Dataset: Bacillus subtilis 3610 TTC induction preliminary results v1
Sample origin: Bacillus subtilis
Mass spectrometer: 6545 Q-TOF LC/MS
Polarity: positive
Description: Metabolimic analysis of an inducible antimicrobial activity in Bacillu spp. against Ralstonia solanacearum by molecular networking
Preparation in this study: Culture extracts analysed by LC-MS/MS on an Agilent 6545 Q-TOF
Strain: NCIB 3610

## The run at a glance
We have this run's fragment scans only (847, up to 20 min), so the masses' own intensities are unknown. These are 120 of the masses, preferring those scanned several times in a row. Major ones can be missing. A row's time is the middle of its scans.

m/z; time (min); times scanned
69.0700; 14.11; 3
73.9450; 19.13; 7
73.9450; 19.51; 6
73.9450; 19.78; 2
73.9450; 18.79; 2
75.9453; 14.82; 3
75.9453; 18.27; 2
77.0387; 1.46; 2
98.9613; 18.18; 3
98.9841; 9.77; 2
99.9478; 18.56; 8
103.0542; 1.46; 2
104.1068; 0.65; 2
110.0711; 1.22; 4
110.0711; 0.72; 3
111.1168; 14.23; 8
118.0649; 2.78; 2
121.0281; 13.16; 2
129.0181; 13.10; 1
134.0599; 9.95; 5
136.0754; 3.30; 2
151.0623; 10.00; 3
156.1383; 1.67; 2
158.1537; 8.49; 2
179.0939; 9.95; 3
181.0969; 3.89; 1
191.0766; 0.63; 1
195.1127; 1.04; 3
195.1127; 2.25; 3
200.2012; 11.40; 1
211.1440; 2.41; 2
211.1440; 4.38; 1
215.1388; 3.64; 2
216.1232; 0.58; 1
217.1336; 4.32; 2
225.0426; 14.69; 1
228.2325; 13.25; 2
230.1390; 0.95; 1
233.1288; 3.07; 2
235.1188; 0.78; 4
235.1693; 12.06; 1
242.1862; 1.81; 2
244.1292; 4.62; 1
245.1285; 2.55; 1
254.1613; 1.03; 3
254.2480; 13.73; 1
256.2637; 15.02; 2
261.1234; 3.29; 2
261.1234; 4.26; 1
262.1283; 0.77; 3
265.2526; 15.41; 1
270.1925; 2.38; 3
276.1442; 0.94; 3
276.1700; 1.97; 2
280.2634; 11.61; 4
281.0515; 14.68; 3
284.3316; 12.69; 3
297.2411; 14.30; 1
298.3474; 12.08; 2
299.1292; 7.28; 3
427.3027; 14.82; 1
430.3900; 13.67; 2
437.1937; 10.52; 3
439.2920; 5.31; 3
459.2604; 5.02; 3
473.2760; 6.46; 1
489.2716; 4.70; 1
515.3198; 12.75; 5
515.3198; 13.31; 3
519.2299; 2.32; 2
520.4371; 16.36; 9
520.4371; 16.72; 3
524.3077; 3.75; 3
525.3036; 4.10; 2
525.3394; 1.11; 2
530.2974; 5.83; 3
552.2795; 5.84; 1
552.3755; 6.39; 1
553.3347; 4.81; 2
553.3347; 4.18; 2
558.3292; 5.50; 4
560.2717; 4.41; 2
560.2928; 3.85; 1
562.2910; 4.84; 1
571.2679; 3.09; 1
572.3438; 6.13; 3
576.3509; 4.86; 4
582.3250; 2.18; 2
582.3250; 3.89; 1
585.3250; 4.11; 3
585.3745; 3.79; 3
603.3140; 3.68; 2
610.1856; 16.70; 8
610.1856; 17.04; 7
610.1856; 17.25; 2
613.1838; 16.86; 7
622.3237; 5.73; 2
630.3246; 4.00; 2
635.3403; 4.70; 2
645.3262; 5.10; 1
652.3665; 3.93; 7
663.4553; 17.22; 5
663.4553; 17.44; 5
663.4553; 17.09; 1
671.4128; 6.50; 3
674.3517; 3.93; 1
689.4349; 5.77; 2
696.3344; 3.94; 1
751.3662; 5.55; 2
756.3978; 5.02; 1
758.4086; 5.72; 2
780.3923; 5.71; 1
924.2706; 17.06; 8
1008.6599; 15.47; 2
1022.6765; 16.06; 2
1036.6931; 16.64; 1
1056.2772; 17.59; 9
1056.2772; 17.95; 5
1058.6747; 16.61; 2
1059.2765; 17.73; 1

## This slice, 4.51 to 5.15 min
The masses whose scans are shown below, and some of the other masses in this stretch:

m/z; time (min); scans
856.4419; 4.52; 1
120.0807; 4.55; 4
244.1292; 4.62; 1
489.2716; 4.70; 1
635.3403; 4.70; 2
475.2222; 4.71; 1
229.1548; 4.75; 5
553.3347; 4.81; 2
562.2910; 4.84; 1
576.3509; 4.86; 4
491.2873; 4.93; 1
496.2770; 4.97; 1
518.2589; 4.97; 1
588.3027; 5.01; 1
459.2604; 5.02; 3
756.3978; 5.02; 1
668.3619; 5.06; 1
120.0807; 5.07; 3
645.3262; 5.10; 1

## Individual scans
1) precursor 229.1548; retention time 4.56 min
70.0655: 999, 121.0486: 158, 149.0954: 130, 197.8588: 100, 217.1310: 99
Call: Fragments: 149.0954 C10H13O+, 70.0655 C4H8N+. Ion C11H21N2O3+, likely [M+H]+ of C11H20N2O3; structure open. Confidence 0.85. Likely class: Carboxylic acids and derivatives.
Chance of each structure for C11H20N2O3 [M+H]+:
Pro-ile, CCC(C)C(NC(=O)C1CCCN1)C(=O)O 18%
none of these 82%

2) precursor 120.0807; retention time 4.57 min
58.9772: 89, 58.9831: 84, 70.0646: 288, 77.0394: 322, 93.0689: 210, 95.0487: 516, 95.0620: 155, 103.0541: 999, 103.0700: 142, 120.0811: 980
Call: Assigned product ions: 103.0541 C8H7+, 77.0394 C6H5+, 70.0646 C4H8N+. The ion is C8H10N+. Confidence 1.00.

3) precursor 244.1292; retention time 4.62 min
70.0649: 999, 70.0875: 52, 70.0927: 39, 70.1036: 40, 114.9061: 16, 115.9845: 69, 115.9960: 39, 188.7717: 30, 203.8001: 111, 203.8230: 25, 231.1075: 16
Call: Candidate ion formulas, none certain: C10H18N3O4+ 0.13.

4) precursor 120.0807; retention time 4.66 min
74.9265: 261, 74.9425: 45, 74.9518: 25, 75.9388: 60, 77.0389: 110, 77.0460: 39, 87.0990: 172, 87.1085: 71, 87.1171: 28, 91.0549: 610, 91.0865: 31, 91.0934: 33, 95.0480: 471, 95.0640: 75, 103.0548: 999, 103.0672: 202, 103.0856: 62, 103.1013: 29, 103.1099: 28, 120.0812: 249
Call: The ion is C8H10N+. Confidence 1.00.

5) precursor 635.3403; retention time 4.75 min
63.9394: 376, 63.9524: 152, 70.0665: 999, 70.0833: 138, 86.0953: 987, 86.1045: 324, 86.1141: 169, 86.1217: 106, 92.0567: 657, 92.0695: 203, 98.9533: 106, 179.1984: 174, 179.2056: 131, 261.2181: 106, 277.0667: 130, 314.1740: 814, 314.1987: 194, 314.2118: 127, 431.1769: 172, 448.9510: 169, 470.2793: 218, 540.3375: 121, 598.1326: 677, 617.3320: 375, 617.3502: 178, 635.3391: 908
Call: Losses from the precursor: H2O to 617.3320.

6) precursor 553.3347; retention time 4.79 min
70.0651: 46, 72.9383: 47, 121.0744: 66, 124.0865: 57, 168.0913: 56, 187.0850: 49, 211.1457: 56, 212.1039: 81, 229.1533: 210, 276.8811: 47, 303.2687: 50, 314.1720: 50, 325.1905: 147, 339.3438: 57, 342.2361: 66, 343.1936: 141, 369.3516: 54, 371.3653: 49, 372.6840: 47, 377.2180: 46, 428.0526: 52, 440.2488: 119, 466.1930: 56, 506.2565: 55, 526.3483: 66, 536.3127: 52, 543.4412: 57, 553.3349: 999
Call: Ion formula probably C26H45N6O7+. Confidence 0.54.
Chance of each structure for C26H44N6O7 [M+H]+:
CCC(C)C(NC(=O)C(N)CC(N)=O)C(=O)N1CCCC1C(=O)N1CCCC1C(=O)NC(CC(C)C)C(=O)O 19%
CCC(C)C(NC(=O)C1CCCN1)C(=O)NC(CC(N)=O)C(=O)N1CCCC1C(=O)NC(CC(C)C)C(=O)O (in silico) 3%
none of these 78%

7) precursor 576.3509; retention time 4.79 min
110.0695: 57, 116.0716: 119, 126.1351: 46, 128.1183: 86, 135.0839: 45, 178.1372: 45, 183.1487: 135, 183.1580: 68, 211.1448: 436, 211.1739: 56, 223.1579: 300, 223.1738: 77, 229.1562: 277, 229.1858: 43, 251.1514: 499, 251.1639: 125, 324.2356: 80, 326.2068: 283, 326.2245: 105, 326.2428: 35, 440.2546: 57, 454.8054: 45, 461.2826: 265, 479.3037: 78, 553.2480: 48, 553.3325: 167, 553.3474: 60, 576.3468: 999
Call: Fragment formulas: 251.1639 C15H23O3+, 211.1448 C11H19N2O2+, 183.1487 C10H19N2O+. Ion C28H46N7O6+, likely [M+H]+ of C28H45N7O6; structure open. Confidence 0.71.
Chance of each structure for C28H45N7O6 [M+H]+:
CC(C)CC(NC(=O)C1CCCN1C(=O)C(CC(C)C)NC(=O)C(N)Cc1cnc[nH]1)C(=O)N1CCCC1C(=O)O 14%
CC(C)CC(N)C(=O)NC(Cc1cnc[nH]1)C(=O)N1CCCC1C(=O)NC(CC(C)C)C(=O)N1CCCC1C(=O)O (in silico) 8%
CCC(C)C(NC(=O)C1CCCN1C(=O)C(NC(=O)C(N)Cc1cnc[nH]1)C(C)CC)C(=O)N1CCCC1C(=O)O (in silico) 6%
none of these 72%

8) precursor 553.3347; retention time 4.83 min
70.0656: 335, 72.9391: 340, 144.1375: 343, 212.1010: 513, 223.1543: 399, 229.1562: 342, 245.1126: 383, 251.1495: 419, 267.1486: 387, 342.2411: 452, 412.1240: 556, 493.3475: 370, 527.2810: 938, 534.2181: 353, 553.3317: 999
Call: Ion formula probably C26H45N6O7+. The call may need more than this one scan. Confidence 0.75.

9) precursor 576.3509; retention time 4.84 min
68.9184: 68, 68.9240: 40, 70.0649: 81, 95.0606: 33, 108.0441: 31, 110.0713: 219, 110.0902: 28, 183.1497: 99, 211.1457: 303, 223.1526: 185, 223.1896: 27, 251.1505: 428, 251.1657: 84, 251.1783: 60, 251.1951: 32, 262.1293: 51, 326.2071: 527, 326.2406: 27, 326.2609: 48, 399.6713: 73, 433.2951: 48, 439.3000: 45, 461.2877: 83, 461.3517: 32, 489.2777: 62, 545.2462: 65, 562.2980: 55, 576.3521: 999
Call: Peaks explained: 439.3000 C21H39N6O4+, 251.1783 C19H23+, 251.1505 C12H19N4O2+, 183.1497 C10H19N2O+, 110.0713 C5H8N3+, 70.0649 C4H8N+. Ion C28H46N7O6+, likely [M+H]+ of C28H45N7O6; structure open. Confidence 0.73.
Chance of each structure for C28H45N7O6 [M+H]+:
CC(C)CC(NC(=O)C1CCCN1C(=O)C(CC(C)C)NC(=O)C(N)Cc1cnc[nH]1)C(=O)N1CCCC1C(=O)O 17%
CCC(C)C(NC(=O)C1CCCN1C(=O)C(NC(=O)C(N)Cc1cnc[nH]1)C(C)CC)C(=O)N1CCCC1C(=O)O (in silico) 8%
CC(C)CC(N)C(=O)NC(Cc1cnc[nH]1)C(=O)N1CCCC1C(=O)NC(CC(C)C)C(=O)N1CCCC1C(=O)O (in silico) 6%
none of these 69%

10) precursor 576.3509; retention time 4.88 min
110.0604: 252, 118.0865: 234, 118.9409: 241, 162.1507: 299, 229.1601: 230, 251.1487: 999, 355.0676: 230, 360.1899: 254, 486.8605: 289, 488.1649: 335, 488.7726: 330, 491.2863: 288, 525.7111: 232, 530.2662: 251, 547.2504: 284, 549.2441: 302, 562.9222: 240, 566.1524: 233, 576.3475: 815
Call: Ion formula probably C28H46N7O6+. This scan alone may not settle the call. Much of the strong signal is not assigned to this ion.

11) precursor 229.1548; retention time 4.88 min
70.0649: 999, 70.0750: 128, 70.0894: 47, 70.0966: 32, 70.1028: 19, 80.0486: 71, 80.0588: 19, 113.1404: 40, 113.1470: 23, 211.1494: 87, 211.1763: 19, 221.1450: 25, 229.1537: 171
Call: Fragment formulas: 80.0486 C5H6N+, 70.0649 C4H8N+. Ion formula probably C11H21N2O3+. May be an in-source fragment. Confidence 0.65.

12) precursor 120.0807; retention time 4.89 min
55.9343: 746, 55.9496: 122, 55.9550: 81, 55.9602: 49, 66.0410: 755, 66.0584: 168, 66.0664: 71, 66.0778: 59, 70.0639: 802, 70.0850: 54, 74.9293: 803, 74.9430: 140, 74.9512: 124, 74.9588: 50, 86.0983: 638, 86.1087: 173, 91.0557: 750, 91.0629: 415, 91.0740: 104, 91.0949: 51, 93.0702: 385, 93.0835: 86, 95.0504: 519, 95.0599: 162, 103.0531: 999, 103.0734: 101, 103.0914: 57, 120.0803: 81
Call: Losses from the precursor: NH3 to 103.0531, HCN to 93.0702. The ion is C8H10N+. Much of the strong signal is not assigned to this ion.

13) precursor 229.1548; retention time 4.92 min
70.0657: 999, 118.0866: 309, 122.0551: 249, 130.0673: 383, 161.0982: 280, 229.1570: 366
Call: Fragment formulas: 118.0866 C5H12NO2+, 70.0657 C4H8N+. Ion C11H21N2O3+, likely [M+H]+ of C11H20N2O3; structure open. Confidence 0.89. Likely class: Carboxylic acids and derivatives.

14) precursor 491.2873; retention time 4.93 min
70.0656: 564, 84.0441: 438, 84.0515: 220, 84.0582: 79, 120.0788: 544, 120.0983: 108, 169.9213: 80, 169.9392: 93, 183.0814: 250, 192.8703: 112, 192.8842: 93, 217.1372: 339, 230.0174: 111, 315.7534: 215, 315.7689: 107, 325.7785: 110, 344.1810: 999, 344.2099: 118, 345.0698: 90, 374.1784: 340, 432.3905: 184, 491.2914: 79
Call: Ion formula probably C25H39N4O6+. The call may need more than this one scan. Confidence 0.52.

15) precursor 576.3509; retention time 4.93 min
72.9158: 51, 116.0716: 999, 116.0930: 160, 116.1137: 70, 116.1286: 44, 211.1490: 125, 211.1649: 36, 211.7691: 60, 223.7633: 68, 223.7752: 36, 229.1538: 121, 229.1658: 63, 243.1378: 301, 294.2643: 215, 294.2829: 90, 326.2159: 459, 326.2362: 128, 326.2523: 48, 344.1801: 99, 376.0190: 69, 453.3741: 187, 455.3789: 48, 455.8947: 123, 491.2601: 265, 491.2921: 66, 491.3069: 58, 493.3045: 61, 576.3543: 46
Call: Ion formula probably C28H46N7O6+. This scan alone may not settle the call. Confidence 0.77.
Chance of each structure for C28H45N7O6 [M+H]+:
CC(C)CC(NC(=O)C1CCCN1C(=O)C(CC(C)C)NC(=O)C(N)Cc1cnc[nH]1)C(=O)N1CCCC1C(=O)O 12%
CCC(C)C(NC(=O)C1CCCN1C(=O)C(NC(=O)C(N)Cc1cnc[nH]1)C(C)CC)C(=O)N1CCCC1C(=O)O (in silico) 6%
CC(C)CC(N)C(=O)NC(Cc1cnc[nH]1)C(=O)N1CCCC1C(=O)NC(CC(C)C)C(=O)N1CCCC1C(=O)O (in silico) 5%
none of these 77%

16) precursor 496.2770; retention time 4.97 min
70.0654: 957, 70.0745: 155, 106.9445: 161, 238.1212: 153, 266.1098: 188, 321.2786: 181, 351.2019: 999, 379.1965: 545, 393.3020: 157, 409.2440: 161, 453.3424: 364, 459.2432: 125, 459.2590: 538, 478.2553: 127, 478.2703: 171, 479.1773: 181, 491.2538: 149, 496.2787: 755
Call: Ion formula probably C23H38N5O7+. The call may need more than this one scan. Confidence 0.61.

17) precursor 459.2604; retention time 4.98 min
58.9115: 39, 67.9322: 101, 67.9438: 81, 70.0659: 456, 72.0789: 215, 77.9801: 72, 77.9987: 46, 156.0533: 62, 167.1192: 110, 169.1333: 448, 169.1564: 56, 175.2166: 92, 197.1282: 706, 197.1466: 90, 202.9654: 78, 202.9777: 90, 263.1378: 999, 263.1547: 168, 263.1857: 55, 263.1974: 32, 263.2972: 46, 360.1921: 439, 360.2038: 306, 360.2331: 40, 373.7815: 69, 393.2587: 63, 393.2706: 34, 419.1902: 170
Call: Assigned ions: 263.1378 C14H19N2O3+, 197.1282 C10H17N2O2+, 70.0659 C4H8N+. Ion C24H35N4O5+, likely [M+H]+ of C24H34N4O5; structure open. Confidence 0.88.
Chance of each structure for C24H34N4O5 [M+H]+:
CC(C)C(N)C(=O)N1CCCC1C(=O)N1CCCC1C(=O)NC(Cc1ccccc1)C(=O)O (in silico) 11%
CC(C)C(NC(=O)C1CCCN1)C(=O)N1CCCC1C(=O)NC(Cc1ccccc1)C(=O)O (in silico) 3%
none of these 86%

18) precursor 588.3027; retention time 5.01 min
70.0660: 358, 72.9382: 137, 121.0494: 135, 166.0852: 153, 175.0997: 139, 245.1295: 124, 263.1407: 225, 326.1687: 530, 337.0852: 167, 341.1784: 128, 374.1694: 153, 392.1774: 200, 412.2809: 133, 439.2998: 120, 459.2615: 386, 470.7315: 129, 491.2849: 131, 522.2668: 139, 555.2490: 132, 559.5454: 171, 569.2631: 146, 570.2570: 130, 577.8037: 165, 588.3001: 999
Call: Losses from the precursor: C5H7NO3 to 459.2615.

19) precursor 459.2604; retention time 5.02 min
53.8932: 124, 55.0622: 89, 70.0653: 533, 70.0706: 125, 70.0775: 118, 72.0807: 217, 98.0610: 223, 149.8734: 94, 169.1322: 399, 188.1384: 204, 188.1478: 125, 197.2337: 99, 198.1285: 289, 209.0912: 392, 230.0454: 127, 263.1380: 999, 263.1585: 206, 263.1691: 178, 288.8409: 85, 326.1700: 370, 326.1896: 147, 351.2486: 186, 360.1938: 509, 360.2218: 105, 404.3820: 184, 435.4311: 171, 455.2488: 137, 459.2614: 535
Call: Peaks explained: 326.1700 C15H24N3O5+, 263.1380 C14H19N2O3+, 209.0912 C10H13N2O3+, 198.1285 C14H16N+, 98.0610 C5H8NO+, 70.0653 C4H8N+. Ion C24H35N4O5+, likely [M+H]+ of C24H34N4O5; structure open. Confidence 0.96.
Chance of each structure for C24H34N4O5 [M+H]+:
CC(C)C(N)C(=O)N1CCCC1C(=O)N1CCCC1C(=O)NC(Cc1ccccc1)C(=O)O (in silico) 19%
none of these 81%

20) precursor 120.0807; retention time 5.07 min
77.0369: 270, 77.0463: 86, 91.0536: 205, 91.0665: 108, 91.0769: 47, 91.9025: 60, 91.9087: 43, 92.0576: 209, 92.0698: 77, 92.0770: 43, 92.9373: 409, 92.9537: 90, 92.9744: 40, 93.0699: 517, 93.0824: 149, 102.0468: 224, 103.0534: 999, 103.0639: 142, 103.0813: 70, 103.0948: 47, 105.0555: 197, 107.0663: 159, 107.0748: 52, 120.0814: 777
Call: Assigned product ions: 103.0534 C8H7+, 93.0699 C7H9+, 91.0536 C7H7+. The ion is C8H10N+. Confidence 0.98.

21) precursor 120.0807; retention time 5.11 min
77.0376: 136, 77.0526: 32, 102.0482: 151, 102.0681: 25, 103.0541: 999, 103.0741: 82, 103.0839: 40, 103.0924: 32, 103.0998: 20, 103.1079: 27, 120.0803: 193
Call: Losses from the precursor: NH3 to 103.0541. The ion is C8H10N+. This scan alone may not settle the call. Confidence 0.98.

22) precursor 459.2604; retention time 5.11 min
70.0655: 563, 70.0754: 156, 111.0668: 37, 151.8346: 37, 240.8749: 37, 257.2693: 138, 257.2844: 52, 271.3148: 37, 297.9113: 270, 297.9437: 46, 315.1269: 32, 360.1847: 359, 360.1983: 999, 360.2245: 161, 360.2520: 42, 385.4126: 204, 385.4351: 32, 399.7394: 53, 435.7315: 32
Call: The ion is C24H35N4O5+. This scan alone may not settle the call. Much of the strong signal is not assigned to this ion.

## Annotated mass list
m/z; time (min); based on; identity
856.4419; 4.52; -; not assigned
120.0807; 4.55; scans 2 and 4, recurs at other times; C8H10N+ (perhaps background, or a peak's tail)
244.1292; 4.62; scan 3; not assigned
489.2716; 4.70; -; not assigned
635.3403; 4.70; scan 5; not assigned
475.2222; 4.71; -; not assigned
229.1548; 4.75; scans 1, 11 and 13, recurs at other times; probably C11H20N2O3 [M+H]+ (perhaps background, or a peak's tail)
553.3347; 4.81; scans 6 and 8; tentatively C26H45N6O7+
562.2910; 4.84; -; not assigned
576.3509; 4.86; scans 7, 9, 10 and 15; probably C28H45N7O6 [M+H]+
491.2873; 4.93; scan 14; tentatively C25H39N4O6+
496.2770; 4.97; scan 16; tentatively C23H38N5O7+
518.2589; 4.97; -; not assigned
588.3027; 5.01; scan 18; not assigned
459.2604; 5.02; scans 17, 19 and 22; probably C24H34N4O5 [M+H]+
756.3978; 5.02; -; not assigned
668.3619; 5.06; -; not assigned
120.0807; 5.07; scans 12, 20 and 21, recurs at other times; probably C8H10N+ (the spectrum may be mixed) (perhaps background, or a peak's tail)
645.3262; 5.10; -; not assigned